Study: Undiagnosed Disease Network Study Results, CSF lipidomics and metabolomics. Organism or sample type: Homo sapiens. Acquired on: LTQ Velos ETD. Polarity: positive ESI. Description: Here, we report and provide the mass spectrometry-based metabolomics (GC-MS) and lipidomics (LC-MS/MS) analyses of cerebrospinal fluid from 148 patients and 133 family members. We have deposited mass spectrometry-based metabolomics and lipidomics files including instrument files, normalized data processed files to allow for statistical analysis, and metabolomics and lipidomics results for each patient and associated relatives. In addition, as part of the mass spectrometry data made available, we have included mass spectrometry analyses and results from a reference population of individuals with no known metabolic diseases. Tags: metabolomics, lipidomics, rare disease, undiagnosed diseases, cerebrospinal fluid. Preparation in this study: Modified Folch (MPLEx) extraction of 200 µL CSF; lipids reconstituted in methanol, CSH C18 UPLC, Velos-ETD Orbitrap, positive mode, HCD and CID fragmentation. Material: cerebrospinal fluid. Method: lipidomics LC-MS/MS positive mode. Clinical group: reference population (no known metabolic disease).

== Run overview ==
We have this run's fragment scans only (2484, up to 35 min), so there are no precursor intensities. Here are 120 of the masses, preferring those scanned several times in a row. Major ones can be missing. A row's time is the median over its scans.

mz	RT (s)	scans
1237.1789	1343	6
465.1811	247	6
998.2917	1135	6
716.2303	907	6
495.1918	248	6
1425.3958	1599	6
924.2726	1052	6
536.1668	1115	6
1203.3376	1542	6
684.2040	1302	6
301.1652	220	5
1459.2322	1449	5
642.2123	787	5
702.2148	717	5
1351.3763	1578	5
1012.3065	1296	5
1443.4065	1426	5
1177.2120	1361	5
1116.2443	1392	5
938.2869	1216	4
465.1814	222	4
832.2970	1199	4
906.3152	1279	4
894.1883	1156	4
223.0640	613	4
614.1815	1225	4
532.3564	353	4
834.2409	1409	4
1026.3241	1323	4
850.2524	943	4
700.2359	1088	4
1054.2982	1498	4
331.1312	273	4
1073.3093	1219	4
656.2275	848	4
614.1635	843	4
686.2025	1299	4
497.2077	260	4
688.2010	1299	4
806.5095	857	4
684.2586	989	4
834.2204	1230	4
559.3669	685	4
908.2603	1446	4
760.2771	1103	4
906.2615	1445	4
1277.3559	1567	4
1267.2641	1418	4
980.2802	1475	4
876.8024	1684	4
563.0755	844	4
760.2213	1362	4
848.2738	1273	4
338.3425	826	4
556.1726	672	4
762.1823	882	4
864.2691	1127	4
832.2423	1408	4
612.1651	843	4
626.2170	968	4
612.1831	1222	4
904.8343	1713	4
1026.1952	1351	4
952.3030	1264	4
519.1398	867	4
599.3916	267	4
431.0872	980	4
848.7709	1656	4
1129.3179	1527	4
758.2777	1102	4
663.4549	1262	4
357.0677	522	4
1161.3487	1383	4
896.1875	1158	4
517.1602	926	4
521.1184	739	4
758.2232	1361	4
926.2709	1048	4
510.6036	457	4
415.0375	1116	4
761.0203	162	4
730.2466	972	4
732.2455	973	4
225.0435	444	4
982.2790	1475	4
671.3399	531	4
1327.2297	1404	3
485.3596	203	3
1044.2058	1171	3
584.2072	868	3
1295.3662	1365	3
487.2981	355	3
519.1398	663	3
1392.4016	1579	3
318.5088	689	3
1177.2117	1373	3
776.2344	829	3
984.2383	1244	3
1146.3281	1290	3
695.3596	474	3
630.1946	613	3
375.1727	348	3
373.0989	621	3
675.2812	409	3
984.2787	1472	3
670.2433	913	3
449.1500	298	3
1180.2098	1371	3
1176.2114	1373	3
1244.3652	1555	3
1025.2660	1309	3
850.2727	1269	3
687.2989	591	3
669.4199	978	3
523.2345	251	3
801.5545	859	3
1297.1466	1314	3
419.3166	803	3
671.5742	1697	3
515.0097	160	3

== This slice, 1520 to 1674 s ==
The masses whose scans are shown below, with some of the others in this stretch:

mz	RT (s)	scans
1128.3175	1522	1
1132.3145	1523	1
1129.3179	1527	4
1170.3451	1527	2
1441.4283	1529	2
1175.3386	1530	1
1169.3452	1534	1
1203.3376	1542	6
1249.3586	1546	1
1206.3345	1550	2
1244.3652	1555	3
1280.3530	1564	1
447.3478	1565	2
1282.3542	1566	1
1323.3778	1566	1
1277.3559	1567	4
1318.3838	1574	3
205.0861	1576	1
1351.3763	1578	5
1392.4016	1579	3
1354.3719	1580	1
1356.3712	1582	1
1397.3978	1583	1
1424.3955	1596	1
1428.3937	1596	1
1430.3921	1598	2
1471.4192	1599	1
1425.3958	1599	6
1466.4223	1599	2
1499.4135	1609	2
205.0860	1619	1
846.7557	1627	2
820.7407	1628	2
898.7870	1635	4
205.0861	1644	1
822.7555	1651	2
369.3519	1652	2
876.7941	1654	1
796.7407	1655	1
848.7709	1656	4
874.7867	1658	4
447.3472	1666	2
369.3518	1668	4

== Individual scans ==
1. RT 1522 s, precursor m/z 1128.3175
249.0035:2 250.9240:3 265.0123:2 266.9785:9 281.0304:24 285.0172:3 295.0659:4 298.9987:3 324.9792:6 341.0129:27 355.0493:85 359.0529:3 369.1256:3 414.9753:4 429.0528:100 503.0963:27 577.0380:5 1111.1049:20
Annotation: Reads as siloxane background ion. This scan alone may not settle the call. Confidence 0.93.

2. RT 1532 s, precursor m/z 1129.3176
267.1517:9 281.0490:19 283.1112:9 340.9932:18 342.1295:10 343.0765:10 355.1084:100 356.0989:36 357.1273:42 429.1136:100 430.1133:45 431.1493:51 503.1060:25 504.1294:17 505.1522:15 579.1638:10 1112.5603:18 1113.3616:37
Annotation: Reads as siloxane background ion. This scan alone may not settle the call. Confidence 0.93.

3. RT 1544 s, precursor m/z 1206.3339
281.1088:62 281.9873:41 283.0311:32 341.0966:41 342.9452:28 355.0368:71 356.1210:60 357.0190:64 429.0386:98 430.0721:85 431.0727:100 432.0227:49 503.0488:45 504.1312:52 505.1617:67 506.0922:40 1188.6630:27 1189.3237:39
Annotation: Reads as siloxane background ion. This scan alone may not settle the call. Confidence 0.93.

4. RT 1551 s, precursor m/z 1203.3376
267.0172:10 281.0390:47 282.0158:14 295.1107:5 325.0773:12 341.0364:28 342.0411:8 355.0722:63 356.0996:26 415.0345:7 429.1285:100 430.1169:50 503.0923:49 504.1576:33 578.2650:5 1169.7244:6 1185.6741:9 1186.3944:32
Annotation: Reads as siloxane background ion. This scan alone may not settle the call. Confidence 0.93.

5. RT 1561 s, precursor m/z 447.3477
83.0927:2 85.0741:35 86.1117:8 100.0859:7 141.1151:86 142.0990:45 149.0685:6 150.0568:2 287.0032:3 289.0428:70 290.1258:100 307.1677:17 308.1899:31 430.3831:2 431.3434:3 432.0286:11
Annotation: Best ion formula, uncertain: C28H47O4+. This scan alone may not settle the call. Much of the strong signal is not assigned to this ion.

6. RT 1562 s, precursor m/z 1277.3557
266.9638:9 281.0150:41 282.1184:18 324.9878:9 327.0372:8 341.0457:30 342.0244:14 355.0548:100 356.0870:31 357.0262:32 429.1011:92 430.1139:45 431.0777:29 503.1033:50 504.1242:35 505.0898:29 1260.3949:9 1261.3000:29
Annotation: Reads as siloxane background ion. This scan alone may not settle the call. Confidence 0.93.

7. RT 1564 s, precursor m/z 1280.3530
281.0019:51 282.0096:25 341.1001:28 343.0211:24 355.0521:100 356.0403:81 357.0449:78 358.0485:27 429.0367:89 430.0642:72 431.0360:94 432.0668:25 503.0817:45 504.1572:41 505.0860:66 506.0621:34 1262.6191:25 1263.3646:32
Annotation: Reads as siloxane background ion. This scan alone may not settle the call. Confidence 0.93.

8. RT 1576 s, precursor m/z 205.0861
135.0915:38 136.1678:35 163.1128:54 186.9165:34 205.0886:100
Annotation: Ion formula C12H13O3+; adduct and structure open. This scan alone may not settle the call.

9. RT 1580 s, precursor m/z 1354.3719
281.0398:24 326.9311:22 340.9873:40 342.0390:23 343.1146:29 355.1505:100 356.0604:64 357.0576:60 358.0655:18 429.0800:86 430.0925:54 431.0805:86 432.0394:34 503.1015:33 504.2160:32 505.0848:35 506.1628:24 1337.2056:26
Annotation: Reads as siloxane background ion. This scan alone may not settle the call. Confidence 0.93.

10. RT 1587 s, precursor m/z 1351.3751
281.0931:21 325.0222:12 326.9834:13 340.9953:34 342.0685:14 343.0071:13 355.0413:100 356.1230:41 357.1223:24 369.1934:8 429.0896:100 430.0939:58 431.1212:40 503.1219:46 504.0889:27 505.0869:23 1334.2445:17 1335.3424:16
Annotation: Reads as siloxane background ion. This scan alone may not settle the call. Confidence 0.93.

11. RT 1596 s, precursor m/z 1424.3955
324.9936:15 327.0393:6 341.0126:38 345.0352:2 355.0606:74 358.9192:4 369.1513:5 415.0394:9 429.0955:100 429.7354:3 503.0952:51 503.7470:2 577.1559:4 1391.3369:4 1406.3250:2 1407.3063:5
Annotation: Reads as siloxane background ion. This scan alone may not settle the call. Confidence 0.93.

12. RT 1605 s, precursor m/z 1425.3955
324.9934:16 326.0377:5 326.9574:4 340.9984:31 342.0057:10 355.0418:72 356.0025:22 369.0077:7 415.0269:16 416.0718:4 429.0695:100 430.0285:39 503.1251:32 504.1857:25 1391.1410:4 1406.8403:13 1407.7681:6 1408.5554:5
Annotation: Reads as siloxane background ion. This scan alone may not settle the call. Confidence 0.93.

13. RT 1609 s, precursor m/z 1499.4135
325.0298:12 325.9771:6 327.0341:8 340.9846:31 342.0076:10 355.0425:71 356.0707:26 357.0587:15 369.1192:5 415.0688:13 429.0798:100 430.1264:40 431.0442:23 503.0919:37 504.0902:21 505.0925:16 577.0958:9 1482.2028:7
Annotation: Reads as siloxane background ion. This scan alone may not settle the call. Confidence 0.93.

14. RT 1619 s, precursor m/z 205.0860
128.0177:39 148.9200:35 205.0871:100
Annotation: Best ion formula, uncertain: C12H13O3+. This scan alone may not settle the call.

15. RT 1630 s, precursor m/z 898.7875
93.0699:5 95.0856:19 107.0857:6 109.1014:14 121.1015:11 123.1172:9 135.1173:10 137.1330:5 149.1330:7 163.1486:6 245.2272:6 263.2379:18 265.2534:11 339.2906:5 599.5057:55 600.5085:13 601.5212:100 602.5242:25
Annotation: Lipid: TG 54:5 (C57H100O6, [M+NH4]+).
Peak formulas, by exact mass:
m/z 93.0699 C7H9+
m/z 95.0856 C7H11+
m/z 107.0857 C8H11+
m/z 109.1014 C8H13+
m/z 121.1015 C9H13+
m/z 123.1172 C9H15+
m/z 135.1173 C10H15+
m/z 137.1330 C10H17+
m/z 149.1330 C11H17+
m/z 163.1486 C12H19+
m/z 245.2272 C18H29+
m/z 263.2379 C18H31O+
m/z 265.2534 C18H33O+
m/z 339.2906 C21H39O3+
m/z 599.5057 C39H67O4+
m/z 601.5212 C39H69O4+

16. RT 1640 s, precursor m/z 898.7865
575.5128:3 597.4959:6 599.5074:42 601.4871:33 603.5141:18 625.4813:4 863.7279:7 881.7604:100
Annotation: Best ion formula, uncertain: C57H104NO6+.
Peak formulas, by exact mass:
m/z 599.5074 C39H67O4+
m/z 881.7604 C57H101O6+ loss of NH3

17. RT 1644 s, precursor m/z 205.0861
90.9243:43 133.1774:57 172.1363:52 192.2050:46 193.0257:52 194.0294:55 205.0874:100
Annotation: Best ion formula, uncertain: C12H13O3+. This scan alone may not settle the call.

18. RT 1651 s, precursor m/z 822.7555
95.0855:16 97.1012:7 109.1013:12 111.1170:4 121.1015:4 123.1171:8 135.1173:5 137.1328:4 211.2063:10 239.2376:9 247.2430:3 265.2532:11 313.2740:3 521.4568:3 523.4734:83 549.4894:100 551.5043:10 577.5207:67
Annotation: triacylglycerol; TG 48:1; C51H96O6; [M+NH4]+.
Peak formulas, by exact mass:
m/z 95.0855 C7H11+
m/z 97.1012 C7H13+
m/z 109.1013 C8H13+
m/z 111.1170 C8H15+
m/z 121.1015 C9H13+
m/z 123.1171 C9H15+
m/z 135.1173 C10H15+
m/z 211.2063 C14H27O+
m/z 239.2376 C16H31O+
m/z 265.2532 C18H33O+
m/z 523.4734 C33H63O4+
m/z 549.4894 C35H65O4+
m/z 551.5043 C35H67O4+
m/z 577.5207 C37H69O4+

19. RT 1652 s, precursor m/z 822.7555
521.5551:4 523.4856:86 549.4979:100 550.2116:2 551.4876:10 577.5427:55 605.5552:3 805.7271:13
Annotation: Ion formula C51H100NO6+; adduct and structure open. This scan alone may not settle the call.

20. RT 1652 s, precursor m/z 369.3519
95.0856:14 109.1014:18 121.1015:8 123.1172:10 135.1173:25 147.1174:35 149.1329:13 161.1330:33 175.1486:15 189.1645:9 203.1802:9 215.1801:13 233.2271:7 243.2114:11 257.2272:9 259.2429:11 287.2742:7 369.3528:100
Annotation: Ion formula C27H45+; adduct and structure open. Confidence 1.00. Class: Steroids and steroid derivatives.
Peak formulas, by exact mass:
m/z 95.0856 C7H11+
m/z 109.1014 C8H13+
m/z 121.1015 C9H13+
m/z 123.1172 C9H15+
m/z 135.1173 C10H15+
m/z 147.1174 C11H15+
m/z 149.1329 C11H17+
m/z 161.1330 C12H17+
m/z 175.1486 C13H19+
m/z 189.1645 C14H21+
m/z 203.1802 C15H23+
m/z 215.1801 C16H23+
m/z 233.2271 C17H29+
m/z 243.2114 C18H27+
m/z 257.2272 C19H29+
m/z 259.2429 C19H31+
m/z 287.2742 C21H35+ loss of C6H10
m/z 369.3528 C27H45+ (precursor)

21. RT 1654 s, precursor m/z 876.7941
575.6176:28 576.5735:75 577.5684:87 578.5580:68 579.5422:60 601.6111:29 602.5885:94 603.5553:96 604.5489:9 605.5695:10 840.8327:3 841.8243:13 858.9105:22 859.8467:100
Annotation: Best ion formula, uncertain: C55H104NO6+. The selected precursor is its M+2 isotope peak.

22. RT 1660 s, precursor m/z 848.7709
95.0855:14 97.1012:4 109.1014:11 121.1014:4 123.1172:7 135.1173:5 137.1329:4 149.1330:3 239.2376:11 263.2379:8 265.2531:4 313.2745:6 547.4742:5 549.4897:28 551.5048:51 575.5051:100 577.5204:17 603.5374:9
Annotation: Lipid: TG 50:2 (C53H98O6, [M+NH4]+). Only the total of carbons and double bonds is known.
Peak formulas, by exact mass:
m/z 95.0855 C7H11+
m/z 97.1012 C7H13+
m/z 109.1014 C8H13+
m/z 121.1014 C9H13+
m/z 123.1172 C9H15+
m/z 135.1173 C10H15+
m/z 137.1329 C10H17+
m/z 239.2376 C16H31O+
m/z 263.2379 C18H31O+
m/z 265.2531 C18H33O+
m/z 313.2745 C19H37O3+
m/z 547.4742 C35H63O4+
m/z 549.4897 C35H65O4+
m/z 551.5048 C35H67O4+
m/z 575.5051 C37H67O4+
m/z 577.5204 C37H69O4+
m/z 603.5374 C39H71O4+

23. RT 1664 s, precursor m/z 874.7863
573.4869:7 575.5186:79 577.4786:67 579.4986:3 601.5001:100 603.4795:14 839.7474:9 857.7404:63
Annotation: Best ion formula, uncertain: C55H104NO6+. Much of the strong signal is not assigned to this ion.

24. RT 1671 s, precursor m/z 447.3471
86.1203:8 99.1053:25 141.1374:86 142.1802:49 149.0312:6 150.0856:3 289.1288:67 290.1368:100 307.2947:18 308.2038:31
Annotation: Ion formula C28H47O4+; adduct and structure open. This scan alone may not settle the call. Much of the strong signal is not assigned to this ion.

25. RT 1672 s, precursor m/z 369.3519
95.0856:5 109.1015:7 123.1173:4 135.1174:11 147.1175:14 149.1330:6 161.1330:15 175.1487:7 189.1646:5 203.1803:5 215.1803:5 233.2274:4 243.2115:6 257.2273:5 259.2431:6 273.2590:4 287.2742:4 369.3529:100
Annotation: Ion formula C27H45+; adduct and structure open. Confidence 1.00. Class: Steroids and steroid derivatives.
Peak formulas, by exact mass:
m/z 95.0856 C7H11+
m/z 109.1015 C8H13+
m/z 123.1173 C9H15+
m/z 135.1174 C10H15+
m/z 147.1175 C11H15+
m/z 149.1330 C11H17+
m/z 161.1330 C12H17+
m/z 175.1487 C13H19+
m/z 189.1646 C14H21+
m/z 203.1803 C15H23+
m/z 215.1803 C16H23+
m/z 233.2274 C17H29+
m/z 243.2115 C18H27+
m/z 257.2273 C19H29+
m/z 259.2431 C19H31+
m/z 273.2590 C20H33+ loss of C7H12
m/z 287.2742 C21H35+ loss of C6H10
m/z 369.3529 C27H45+ (precursor)

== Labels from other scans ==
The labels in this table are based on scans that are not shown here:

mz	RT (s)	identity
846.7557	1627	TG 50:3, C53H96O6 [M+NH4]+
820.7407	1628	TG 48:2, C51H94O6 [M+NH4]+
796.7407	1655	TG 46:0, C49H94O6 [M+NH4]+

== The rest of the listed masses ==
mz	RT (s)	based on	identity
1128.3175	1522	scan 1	probably a siloxane background ion
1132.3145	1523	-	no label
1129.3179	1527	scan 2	probably a siloxane background ion
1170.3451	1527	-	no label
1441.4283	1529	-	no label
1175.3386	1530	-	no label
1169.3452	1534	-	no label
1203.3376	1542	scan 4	probably a siloxane background ion
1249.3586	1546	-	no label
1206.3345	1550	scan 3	probably a siloxane background ion
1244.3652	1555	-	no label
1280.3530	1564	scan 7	probably a siloxane background ion
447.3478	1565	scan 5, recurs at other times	tentatively C28H47O4+ (the spectrum may be mixed) (perhaps background, or a peak's tail)
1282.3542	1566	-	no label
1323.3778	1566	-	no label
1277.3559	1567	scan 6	probably a siloxane background ion
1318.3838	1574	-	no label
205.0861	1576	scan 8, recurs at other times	probably C12H13O3+ (perhaps background, or a peak's tail)
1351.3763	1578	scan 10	probably a siloxane background ion
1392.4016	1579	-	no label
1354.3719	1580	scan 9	probably a siloxane background ion
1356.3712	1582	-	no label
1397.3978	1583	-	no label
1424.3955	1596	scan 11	probably a siloxane background ion
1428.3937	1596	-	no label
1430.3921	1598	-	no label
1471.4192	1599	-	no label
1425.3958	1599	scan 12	probably a siloxane background ion
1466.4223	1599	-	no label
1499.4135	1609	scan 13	probably a siloxane background ion
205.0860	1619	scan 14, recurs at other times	tentatively C12H13O3+ (perhaps background, or a peak's tail)
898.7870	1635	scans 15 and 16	TG 54:5, C57H100O6 [M+NH4]+
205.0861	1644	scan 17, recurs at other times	tentatively C12H13O3+ (perhaps background, or a peak's tail)
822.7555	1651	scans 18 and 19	TG 48:1, C51H96O6 [M+NH4]+
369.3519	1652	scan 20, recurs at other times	C27H45+ (perhaps background, or a peak's tail)
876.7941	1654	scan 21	perhaps an isotope peak of C55H104NO6+
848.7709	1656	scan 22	TG 50:2, C53H98O6 [M+NH4]+
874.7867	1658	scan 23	tentatively C55H104NO6+ (the spectrum may be mixed)
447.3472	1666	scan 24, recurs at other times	probably C28H47O4+ (the spectrum may be mixed) (perhaps background, or a peak's tail)
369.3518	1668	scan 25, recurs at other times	C27H45+ (perhaps background, or a peak's tail)